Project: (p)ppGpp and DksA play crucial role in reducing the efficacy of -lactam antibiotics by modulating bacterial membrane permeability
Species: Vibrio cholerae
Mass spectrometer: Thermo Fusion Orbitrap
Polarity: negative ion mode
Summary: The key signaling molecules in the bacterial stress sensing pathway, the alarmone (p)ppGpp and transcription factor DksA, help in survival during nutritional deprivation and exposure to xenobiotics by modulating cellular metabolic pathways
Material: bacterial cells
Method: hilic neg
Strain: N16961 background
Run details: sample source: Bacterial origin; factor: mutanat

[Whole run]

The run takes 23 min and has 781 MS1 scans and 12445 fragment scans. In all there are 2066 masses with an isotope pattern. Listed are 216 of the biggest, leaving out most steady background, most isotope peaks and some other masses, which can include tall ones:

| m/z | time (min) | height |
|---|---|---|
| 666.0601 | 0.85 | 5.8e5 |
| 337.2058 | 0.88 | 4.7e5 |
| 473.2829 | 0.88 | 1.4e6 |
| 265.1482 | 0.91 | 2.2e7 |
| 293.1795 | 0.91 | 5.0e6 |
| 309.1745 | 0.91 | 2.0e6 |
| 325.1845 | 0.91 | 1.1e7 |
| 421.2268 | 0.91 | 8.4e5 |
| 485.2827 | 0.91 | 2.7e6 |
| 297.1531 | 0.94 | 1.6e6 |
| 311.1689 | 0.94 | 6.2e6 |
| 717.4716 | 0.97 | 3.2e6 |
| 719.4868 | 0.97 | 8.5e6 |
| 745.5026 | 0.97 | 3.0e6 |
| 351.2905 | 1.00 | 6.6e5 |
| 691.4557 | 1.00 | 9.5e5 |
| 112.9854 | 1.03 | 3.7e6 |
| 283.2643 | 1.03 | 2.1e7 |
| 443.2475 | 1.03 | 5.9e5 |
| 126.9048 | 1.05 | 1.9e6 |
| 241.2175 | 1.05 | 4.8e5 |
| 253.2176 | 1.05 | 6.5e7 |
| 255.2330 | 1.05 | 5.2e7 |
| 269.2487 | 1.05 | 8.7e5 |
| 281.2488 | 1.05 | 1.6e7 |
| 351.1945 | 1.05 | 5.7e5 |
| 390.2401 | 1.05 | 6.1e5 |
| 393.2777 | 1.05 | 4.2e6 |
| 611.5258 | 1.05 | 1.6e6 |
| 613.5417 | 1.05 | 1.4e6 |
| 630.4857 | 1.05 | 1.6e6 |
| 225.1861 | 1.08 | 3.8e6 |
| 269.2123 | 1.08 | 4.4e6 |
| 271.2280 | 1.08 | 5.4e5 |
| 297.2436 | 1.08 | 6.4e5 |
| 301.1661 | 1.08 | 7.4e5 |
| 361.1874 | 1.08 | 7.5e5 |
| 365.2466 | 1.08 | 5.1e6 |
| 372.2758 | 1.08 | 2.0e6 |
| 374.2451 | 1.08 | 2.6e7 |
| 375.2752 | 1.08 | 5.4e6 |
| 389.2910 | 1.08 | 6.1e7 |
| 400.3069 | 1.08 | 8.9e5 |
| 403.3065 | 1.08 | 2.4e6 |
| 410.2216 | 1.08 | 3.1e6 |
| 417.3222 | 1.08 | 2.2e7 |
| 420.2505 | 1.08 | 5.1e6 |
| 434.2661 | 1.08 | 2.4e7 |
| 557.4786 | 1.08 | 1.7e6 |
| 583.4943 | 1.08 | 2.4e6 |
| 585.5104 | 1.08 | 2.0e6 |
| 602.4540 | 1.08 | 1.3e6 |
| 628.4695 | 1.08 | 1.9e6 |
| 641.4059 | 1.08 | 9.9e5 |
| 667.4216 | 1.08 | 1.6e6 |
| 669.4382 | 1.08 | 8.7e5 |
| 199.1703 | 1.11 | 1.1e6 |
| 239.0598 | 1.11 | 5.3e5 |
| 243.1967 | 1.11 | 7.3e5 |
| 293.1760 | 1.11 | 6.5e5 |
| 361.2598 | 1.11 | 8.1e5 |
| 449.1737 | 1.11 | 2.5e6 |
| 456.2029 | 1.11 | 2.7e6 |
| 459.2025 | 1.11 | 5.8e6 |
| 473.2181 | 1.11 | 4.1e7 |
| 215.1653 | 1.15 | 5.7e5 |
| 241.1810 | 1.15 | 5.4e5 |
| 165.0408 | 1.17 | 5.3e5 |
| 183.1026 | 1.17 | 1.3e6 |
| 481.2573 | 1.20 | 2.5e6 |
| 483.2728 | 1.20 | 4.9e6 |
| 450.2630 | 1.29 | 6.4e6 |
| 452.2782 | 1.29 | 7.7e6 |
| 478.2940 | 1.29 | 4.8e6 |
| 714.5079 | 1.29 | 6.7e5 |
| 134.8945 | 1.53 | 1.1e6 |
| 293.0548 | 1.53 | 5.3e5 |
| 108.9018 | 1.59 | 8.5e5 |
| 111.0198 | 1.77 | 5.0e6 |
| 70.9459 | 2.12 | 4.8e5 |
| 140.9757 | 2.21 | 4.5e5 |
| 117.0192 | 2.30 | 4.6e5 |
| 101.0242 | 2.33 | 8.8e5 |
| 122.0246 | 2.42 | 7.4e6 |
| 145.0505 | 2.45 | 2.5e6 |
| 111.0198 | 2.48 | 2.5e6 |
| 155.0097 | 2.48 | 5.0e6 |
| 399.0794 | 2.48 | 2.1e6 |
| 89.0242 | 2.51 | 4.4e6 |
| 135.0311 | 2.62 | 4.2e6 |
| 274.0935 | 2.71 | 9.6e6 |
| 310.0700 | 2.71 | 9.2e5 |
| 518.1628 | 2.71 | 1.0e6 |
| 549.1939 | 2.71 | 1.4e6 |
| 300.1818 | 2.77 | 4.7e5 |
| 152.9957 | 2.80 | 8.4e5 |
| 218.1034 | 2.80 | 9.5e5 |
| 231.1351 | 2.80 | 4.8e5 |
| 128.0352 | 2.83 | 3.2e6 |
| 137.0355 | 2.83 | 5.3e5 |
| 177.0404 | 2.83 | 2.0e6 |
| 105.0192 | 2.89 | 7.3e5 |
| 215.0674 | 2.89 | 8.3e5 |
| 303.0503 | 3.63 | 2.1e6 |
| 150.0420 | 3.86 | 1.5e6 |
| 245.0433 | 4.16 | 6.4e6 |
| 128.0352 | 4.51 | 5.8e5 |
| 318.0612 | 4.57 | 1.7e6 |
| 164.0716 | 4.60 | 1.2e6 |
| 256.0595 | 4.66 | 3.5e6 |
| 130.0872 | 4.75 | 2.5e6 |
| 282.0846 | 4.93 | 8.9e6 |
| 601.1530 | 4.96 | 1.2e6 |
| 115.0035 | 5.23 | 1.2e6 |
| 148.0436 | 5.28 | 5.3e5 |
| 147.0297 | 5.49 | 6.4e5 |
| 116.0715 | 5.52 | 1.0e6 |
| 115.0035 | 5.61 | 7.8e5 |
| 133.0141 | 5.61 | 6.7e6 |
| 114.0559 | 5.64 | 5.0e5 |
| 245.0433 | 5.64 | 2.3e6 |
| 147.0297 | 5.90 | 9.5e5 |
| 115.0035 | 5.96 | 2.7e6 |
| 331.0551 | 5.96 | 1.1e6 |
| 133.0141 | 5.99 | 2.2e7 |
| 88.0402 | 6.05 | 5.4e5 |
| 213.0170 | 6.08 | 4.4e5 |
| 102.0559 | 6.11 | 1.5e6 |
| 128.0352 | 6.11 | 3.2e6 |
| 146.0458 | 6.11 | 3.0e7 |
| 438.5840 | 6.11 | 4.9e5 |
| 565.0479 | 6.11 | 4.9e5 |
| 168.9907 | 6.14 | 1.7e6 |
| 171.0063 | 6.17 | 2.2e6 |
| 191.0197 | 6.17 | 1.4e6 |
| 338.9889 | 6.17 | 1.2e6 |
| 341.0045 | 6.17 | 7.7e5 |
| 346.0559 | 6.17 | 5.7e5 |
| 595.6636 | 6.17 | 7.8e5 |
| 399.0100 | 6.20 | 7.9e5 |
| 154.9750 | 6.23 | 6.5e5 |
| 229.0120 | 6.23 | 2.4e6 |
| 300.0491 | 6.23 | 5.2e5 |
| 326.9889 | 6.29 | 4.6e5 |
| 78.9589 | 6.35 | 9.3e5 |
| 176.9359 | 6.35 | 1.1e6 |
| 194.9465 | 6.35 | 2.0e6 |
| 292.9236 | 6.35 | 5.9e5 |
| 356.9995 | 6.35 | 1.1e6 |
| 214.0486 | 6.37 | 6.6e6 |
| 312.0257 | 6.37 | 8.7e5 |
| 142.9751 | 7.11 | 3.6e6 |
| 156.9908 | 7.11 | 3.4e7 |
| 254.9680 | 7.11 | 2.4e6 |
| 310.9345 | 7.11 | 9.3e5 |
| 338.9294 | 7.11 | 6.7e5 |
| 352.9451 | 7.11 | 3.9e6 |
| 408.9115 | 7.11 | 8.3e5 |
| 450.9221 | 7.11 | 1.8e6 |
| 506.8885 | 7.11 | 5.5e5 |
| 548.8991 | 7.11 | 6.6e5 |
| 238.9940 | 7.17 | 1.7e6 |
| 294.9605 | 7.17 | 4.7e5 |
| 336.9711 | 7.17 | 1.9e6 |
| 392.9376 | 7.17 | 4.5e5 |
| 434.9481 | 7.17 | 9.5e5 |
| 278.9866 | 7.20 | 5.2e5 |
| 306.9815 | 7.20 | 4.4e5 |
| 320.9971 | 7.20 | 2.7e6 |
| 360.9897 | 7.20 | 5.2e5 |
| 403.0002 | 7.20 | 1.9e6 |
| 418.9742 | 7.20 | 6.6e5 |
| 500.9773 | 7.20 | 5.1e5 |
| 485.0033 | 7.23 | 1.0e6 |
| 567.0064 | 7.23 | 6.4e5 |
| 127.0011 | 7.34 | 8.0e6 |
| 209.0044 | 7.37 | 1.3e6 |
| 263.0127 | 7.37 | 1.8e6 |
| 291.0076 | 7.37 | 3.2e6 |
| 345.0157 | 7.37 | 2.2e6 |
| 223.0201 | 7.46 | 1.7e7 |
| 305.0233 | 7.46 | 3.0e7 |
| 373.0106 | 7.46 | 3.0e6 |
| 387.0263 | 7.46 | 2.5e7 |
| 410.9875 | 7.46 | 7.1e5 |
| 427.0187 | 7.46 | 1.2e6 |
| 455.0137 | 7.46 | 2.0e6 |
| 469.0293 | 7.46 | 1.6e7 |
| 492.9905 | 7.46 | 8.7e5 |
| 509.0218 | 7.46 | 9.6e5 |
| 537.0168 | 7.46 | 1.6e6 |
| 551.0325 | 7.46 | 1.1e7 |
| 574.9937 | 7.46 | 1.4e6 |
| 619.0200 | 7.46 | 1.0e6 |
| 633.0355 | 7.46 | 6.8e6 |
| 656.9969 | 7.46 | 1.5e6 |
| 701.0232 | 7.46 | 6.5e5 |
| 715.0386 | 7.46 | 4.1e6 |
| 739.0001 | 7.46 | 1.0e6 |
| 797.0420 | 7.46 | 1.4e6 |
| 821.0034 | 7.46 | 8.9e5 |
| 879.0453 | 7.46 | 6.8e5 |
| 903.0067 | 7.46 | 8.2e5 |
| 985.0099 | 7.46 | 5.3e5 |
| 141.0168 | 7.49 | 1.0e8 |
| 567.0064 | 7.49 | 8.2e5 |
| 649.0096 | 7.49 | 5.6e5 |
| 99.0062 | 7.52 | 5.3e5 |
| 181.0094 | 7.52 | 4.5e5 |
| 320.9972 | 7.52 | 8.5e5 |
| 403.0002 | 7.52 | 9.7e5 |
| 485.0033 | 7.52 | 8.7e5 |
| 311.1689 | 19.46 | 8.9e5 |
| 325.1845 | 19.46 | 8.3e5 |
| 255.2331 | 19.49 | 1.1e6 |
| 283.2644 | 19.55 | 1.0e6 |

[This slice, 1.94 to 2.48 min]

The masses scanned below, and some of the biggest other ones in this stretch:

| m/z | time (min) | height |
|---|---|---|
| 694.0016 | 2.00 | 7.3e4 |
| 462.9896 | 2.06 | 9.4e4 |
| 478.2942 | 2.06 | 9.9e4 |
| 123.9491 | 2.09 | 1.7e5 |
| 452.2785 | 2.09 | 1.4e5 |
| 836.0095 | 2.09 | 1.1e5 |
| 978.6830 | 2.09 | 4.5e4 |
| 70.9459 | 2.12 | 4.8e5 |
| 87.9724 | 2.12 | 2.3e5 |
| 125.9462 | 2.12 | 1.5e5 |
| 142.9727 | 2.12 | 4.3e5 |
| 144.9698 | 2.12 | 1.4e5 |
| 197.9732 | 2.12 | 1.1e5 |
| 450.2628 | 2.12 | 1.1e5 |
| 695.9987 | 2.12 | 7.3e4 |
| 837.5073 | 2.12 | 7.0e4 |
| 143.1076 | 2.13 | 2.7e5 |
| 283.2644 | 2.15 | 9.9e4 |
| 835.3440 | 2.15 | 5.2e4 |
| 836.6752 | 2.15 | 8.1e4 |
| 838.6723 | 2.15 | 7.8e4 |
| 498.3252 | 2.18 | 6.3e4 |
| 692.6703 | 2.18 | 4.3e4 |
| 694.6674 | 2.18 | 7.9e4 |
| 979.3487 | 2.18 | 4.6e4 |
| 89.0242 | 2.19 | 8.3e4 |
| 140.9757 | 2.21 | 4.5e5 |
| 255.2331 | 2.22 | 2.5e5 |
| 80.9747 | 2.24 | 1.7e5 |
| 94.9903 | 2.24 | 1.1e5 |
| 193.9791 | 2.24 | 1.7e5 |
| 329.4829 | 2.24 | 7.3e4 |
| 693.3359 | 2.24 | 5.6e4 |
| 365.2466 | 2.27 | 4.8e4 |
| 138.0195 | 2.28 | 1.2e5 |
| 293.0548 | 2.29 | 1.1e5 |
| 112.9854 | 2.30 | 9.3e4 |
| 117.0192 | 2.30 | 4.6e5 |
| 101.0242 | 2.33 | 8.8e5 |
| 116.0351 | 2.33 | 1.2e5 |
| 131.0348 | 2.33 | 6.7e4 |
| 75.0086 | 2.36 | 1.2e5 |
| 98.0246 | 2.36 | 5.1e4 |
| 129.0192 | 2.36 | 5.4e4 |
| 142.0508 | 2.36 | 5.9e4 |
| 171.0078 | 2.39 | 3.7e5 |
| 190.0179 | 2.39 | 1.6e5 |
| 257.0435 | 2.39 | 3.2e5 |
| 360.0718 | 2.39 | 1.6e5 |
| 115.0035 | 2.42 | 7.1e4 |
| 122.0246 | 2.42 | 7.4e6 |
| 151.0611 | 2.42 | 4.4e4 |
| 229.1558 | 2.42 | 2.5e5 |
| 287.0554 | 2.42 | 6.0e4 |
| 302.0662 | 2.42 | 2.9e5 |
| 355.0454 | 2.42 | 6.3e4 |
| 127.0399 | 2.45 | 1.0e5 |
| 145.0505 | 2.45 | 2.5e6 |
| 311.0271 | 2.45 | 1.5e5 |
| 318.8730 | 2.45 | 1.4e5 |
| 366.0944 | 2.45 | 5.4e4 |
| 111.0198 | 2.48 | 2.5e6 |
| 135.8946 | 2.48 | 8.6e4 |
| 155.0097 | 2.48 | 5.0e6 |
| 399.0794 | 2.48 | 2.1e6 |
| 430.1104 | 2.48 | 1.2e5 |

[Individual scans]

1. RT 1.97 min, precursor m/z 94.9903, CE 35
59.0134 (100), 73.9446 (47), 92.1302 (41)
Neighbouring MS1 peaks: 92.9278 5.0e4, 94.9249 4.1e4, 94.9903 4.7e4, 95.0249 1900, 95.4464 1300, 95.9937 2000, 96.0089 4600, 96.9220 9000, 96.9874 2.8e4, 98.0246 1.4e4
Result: The ion is C2H4ClO2-. A better scan would help confirm this. Confidence 0.93. The spectrum may be mixed.
Ranked candidates for C2H5ClO2 [M-H]-: 1-chloroethane-1,1-diol, CC(O)(O)Cl, p=28% | 2-chloroethane-1,1-diol, OC(O)CCl, p=10% | 1-chloroethane-1,2-diol, OCC(O)Cl, p=7% | none of these, p=55%
Peaks: 59.0134 C2H3O2- loss of HCl

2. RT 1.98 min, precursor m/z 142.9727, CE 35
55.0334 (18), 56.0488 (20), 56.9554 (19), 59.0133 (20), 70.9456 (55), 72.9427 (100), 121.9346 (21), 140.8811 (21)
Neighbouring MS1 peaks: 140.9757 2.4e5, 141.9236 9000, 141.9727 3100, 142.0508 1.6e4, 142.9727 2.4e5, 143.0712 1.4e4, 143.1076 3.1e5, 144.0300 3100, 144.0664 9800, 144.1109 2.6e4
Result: Reads as inorganic or metal-containing ion. Confidence 0.65. The spectrum may be mixed.

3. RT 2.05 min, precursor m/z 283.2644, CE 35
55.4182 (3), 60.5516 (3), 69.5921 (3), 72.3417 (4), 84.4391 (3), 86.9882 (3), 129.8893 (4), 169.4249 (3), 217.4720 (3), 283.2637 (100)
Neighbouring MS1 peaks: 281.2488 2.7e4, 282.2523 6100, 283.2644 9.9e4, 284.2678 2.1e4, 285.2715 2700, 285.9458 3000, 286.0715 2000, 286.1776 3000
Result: Ion formula probably C18H35O2-. A better scan would help confirm this.

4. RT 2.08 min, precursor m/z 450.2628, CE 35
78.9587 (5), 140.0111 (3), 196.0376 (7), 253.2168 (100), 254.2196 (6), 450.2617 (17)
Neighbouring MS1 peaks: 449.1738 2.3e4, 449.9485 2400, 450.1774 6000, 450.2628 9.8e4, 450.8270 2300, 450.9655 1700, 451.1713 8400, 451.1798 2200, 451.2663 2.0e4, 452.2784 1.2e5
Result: Level 3: LPE 16:1 | C21H42NO7P | [M-H]-.
Peaks: 450.2617 C21H41NO7P- precursor | 253.2168 C16H29O2- | 196.0376 C5H11NO5P- | 78.9587 O3P-

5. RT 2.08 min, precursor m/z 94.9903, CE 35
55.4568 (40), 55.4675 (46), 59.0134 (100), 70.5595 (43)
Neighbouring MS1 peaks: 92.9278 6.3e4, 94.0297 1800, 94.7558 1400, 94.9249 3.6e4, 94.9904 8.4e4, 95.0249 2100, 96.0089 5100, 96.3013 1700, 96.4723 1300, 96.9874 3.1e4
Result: The ion is C2H4ClO2-. A better scan would help confirm this. Some main peaks are unassigned, so the spectrum may be mixed.

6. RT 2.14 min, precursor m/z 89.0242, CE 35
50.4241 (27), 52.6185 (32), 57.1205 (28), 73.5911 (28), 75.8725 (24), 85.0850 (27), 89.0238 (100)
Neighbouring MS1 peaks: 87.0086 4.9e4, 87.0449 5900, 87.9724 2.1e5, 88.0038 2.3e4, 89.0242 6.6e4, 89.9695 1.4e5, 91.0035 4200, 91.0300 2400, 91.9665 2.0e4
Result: The ion is C3H5O3-. May be an in-source fragment. Some main peaks are unassigned, so the spectrum may be mixed.

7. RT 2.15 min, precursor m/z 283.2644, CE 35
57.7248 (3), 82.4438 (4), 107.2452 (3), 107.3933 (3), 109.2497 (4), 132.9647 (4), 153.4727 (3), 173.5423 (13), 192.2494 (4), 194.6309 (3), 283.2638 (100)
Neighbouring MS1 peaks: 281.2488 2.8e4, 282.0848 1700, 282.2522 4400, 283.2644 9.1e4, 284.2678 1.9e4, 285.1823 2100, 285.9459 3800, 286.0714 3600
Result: Ion formula probably C18H35O2-. A better scan would help confirm this.

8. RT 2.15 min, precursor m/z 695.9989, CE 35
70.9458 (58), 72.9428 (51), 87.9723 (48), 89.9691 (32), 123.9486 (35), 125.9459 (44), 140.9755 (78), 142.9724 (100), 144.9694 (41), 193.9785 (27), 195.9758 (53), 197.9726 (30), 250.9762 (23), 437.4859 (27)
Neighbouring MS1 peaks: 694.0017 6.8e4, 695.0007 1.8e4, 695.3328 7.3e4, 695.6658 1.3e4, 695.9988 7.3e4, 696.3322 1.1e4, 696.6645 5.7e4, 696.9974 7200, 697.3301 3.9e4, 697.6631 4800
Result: Reads as inorganic or metal-containing ion. Confidence 0.80. The spectrum may be mixed.

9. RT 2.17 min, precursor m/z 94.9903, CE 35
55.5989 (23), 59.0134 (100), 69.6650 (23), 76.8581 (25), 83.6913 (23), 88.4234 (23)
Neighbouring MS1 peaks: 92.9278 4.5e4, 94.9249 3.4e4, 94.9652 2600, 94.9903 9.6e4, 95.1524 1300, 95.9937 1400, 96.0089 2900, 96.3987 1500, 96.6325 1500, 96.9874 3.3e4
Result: The ion is C2H4ClO2-. A better scan would help confirm this.

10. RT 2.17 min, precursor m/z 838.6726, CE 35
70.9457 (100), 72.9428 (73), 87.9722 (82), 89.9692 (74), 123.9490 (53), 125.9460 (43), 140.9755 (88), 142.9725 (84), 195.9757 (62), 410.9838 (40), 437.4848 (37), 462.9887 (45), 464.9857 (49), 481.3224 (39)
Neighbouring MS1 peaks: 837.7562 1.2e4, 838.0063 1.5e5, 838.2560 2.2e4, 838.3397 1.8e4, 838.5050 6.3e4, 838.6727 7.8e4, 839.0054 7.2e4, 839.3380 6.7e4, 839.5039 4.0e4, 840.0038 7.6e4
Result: Reads as multiply charged ion. This ion alone may not settle the call. Confidence 0.90. The spectrum may be mixed.

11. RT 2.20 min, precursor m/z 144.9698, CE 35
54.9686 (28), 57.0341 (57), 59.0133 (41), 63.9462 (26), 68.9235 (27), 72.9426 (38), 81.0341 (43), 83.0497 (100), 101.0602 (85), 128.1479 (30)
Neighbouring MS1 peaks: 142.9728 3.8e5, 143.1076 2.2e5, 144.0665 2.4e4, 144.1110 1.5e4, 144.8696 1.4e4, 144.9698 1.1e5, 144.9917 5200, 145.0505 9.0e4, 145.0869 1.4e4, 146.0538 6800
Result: Reads as inorganic or metal-containing ion. A better scan would help confirm this. Confidence 0.78. The spectrum may be mixed.

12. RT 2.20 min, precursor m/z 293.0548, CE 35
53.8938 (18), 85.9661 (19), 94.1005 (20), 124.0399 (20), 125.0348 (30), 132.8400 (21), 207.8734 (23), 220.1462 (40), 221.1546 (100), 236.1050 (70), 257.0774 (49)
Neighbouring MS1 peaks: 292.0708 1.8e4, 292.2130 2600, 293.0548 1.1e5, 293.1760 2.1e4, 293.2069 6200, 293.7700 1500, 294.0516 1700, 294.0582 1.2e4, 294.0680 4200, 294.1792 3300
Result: The ion is C10H14ClN2O6-. Some main peaks are unassigned, so the spectrum may be mixed.

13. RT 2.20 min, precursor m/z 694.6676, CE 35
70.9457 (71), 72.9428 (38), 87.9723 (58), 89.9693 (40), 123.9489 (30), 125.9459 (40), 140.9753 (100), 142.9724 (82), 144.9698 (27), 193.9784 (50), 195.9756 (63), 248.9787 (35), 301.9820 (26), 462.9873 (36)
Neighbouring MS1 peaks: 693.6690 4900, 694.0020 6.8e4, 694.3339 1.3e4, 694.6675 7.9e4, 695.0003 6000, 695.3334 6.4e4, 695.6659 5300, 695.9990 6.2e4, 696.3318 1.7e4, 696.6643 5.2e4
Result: Reads as inorganic or metal-containing ion. Confidence 0.80. The spectrum may be mixed.

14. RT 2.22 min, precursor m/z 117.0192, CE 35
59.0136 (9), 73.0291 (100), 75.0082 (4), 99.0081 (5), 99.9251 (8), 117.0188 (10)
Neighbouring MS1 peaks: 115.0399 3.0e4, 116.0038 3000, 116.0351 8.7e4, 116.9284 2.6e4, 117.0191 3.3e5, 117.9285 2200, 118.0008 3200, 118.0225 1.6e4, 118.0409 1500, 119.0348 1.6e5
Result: Tentatively Succinic acid, O=C(O)CCC(=O)O (C4H6O4, [M-H]-). Confidence 0.63.
Ranked candidates for C4H6O4 [M-H]-: Succinic acid, O=C(O)CCC(=O)O, p=63% | none of these, p=37%
Peaks: 117.0188 C4H5O4- precursor | 99.0081 C4H3O3- loss of H2O | 73.0291 C3H5O2- loss of CO2 | 59.0136 C2H3O2- loss of C2H2O2

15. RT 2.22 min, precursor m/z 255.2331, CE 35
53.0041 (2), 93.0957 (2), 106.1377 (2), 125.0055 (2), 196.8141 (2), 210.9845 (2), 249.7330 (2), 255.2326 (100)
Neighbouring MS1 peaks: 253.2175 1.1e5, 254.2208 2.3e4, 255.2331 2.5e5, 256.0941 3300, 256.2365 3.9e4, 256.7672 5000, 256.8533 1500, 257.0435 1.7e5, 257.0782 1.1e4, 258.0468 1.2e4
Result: Ion formula probably C16H31O2-. May be an in-source fragment.

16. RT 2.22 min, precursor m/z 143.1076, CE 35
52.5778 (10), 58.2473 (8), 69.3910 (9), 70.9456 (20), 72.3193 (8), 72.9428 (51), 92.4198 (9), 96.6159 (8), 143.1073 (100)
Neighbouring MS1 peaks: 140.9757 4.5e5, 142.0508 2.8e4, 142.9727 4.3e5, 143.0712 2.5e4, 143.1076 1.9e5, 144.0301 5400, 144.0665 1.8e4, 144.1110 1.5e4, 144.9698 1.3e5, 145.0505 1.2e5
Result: The ion is C8H15O2-. A better scan would help confirm this. The spectrum may be mixed.

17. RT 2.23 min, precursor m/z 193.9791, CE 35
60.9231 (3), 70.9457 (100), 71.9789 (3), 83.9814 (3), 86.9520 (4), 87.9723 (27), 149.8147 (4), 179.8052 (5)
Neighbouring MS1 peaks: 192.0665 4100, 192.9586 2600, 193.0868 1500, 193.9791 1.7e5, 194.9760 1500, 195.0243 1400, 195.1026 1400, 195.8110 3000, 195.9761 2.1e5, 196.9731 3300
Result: Reads as inorganic or metal-containing ion. Confidence 0.65.

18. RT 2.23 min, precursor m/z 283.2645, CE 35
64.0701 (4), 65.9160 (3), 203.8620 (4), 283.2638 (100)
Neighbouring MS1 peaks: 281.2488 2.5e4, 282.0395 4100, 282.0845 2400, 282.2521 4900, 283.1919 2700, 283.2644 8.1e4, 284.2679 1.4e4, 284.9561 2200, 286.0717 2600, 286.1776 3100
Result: Ion formula probably C18H35O2-.

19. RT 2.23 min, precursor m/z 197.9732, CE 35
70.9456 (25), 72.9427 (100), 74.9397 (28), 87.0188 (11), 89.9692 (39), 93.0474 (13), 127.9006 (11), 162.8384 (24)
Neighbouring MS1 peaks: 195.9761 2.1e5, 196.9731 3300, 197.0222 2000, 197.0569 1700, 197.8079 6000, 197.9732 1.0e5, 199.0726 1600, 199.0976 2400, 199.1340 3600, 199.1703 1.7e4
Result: Reads as inorganic or metal-containing ion. Confidence 0.80.

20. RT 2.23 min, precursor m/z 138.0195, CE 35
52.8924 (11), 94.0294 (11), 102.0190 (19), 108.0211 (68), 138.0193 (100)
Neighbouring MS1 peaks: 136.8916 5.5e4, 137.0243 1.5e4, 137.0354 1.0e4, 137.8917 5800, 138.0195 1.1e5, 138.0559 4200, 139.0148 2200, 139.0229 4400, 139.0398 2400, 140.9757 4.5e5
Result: Ion C6H4NO3-, likely [M-H]- of C6H5NO3; structure open.

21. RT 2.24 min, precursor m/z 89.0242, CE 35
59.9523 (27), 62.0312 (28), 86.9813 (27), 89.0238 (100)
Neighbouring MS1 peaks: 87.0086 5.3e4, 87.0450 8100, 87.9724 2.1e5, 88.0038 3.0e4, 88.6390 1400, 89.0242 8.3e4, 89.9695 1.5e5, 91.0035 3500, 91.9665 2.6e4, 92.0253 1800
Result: Ion formula probably C3H5O3-. A better scan would help confirm this.

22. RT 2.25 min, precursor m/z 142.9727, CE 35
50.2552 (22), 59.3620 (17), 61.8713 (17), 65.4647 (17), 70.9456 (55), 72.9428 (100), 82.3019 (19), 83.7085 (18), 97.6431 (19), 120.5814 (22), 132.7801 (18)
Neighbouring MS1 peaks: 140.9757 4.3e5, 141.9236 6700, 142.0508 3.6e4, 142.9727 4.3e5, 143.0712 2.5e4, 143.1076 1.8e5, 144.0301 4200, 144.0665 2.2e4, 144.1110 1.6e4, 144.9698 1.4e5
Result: Reads as inorganic or metal-containing ion. Confidence 0.80.

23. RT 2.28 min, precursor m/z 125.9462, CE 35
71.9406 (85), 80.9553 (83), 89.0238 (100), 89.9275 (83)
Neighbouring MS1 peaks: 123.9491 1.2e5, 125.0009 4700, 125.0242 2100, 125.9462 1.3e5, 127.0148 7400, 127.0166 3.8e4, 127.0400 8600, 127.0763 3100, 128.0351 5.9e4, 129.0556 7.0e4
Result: Reads as inorganic or metal-containing ion. Confidence 0.65.

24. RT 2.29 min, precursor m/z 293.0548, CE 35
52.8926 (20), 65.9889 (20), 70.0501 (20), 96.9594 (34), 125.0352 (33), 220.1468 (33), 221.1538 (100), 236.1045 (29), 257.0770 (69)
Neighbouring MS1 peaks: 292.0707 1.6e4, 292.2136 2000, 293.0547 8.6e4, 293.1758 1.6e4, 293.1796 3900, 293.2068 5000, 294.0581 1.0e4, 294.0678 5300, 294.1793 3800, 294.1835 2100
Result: The ion is C10H14ClN2O6-. A better scan would help confirm this. Some main peaks are unassigned, so the spectrum may be mixed.

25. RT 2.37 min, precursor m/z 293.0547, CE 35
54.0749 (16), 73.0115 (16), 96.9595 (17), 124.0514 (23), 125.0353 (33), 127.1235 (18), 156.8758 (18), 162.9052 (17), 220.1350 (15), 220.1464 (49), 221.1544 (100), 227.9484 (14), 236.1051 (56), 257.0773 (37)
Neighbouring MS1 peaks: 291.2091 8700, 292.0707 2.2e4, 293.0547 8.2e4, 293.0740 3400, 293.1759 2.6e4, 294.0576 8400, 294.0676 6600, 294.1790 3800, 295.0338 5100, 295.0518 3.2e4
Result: The ion is C10H14ClN2O6-. Some main peaks are unassigned, so the spectrum may be mixed.

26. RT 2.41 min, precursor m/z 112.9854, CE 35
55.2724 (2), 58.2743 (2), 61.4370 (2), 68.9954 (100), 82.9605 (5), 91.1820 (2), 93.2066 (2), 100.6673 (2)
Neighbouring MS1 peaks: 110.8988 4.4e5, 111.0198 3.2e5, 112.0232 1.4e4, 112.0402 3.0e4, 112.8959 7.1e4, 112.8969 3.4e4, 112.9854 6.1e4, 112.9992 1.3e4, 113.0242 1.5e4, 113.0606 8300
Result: Ion C2F3O2-, likely [M-H]- of C2HF3O2; structure open. A better scan would help confirm this. Confidence 0.83. The spectrum may be mixed.
Ranked candidates for C2HF3O2 [M-H]-: Trifluoroacetic acid, O=C(O)C(F)(F)F, p=39% | 2,2-difluoro-2-hydroxyacetyl fluoride, O=C(F)C(O)(F)F, p=4% | none of these, p=57%
Peaks: 68.9954 CF3- loss of CO2

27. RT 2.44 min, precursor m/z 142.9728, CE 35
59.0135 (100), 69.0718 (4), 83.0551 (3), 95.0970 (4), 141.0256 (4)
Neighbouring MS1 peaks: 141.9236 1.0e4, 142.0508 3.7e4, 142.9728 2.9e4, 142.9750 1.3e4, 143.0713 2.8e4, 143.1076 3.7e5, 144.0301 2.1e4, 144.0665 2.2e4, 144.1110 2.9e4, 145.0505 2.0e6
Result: Reads as inorganic or metal-containing ion. A better scan would help confirm this. Confidence 0.78. The spectrum may be mixed.

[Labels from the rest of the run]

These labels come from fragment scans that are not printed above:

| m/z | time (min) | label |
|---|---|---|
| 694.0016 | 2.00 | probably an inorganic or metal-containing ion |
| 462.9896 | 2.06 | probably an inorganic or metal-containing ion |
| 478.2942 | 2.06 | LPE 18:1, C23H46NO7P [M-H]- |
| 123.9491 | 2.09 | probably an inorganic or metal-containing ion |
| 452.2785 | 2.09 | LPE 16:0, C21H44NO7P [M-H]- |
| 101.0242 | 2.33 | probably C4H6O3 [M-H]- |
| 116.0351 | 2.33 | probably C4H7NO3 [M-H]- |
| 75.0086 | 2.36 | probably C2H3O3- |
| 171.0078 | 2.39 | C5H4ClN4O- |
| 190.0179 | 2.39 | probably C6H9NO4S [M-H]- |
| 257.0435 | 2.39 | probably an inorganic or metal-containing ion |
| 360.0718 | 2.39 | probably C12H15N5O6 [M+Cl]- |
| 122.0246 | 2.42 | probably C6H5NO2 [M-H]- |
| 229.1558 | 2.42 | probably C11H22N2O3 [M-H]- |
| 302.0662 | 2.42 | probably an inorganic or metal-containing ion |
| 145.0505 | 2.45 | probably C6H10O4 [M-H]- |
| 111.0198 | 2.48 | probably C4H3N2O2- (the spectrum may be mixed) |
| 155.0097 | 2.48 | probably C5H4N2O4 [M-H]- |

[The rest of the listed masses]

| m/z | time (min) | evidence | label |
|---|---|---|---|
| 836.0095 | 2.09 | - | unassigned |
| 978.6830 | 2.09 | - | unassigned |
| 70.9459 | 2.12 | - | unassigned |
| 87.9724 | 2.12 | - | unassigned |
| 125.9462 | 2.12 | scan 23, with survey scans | probably an isotope peak of 123.9491 |
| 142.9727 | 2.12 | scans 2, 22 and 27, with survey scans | probably an isotope peak of 140.9757 |
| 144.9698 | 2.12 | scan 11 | probably an inorganic or metal-containing ion |
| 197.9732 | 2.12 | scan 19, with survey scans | probably an isotope peak of 195.9761 |
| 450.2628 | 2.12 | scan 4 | LPE 16:1, C21H42NO7P [M-H]- |
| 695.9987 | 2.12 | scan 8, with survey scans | probably an isotope peak of 694.0016 |
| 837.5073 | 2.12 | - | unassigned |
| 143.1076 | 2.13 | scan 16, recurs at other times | probably C8H15O2- (the spectrum may be mixed) (perhaps background, or a peak's tail) |
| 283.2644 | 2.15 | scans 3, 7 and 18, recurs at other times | tentatively C18H35O2- (perhaps background, or a peak's tail) |
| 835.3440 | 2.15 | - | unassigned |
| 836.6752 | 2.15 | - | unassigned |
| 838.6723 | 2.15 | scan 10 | probably a multiply charged ion |
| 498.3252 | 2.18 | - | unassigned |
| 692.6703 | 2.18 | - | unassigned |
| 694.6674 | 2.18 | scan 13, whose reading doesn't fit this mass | unassigned |
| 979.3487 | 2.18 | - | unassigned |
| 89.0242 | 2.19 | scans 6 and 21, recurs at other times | probably C3H5O3- (the spectrum may be mixed) (perhaps background, or a peak's tail) |
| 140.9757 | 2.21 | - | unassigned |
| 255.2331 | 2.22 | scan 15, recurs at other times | tentatively C16H31O2- (perhaps background, or a peak's tail) |
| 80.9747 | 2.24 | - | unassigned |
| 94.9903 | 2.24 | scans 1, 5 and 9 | probably C2H4ClO2- (the spectrum may be mixed) |
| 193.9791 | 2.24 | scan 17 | probably an inorganic or metal-containing ion |
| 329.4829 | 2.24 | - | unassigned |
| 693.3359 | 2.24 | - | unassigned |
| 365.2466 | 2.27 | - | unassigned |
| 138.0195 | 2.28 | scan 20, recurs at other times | probably C6H5NO3 [M-H]- (perhaps background, or a peak's tail) |
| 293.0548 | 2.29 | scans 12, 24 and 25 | probably C10H14ClN2O6- (the spectrum may be mixed) |
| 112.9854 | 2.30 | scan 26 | probably C2HF3O2 [M-H]- (the spectrum may be mixed) |
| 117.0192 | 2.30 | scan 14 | tentatively Succinic acid, C4H6O4 [M-H]- |
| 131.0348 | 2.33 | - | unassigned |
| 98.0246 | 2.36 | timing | probably [M-H-H2O]- of the molecule that gives 116.0351 (C4H7NO3) |
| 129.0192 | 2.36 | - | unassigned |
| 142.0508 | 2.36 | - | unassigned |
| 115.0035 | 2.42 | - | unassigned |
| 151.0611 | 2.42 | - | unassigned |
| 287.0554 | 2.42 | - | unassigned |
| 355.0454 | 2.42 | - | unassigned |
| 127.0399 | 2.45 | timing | probably [M-H-H2O]- of the molecule that gives 145.0505 (C6H10O4) |
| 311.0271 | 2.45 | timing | probably [2M-H]- of the molecule that gives 155.0097 (C5H4N2O4) |
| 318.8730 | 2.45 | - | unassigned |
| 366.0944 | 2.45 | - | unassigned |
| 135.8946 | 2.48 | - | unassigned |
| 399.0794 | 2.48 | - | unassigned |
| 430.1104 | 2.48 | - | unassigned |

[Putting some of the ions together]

- At 2.33 min, 2 masses probably come from one molecule, C4H7NO3: 116.0351 [M-H]- and 98.0246 [M-H-H2O]-.
- At 2.45 min, 2 masses probably come from one molecule, C6H10O4: 145.0505 [M-H]- and 127.0399 [M-H-H2O]-.
- At 2.48 min, 2 masses probably come from one molecule, C5H4N2O4: 155.0097 [M-H]- and 311.0271 [2M-H]-.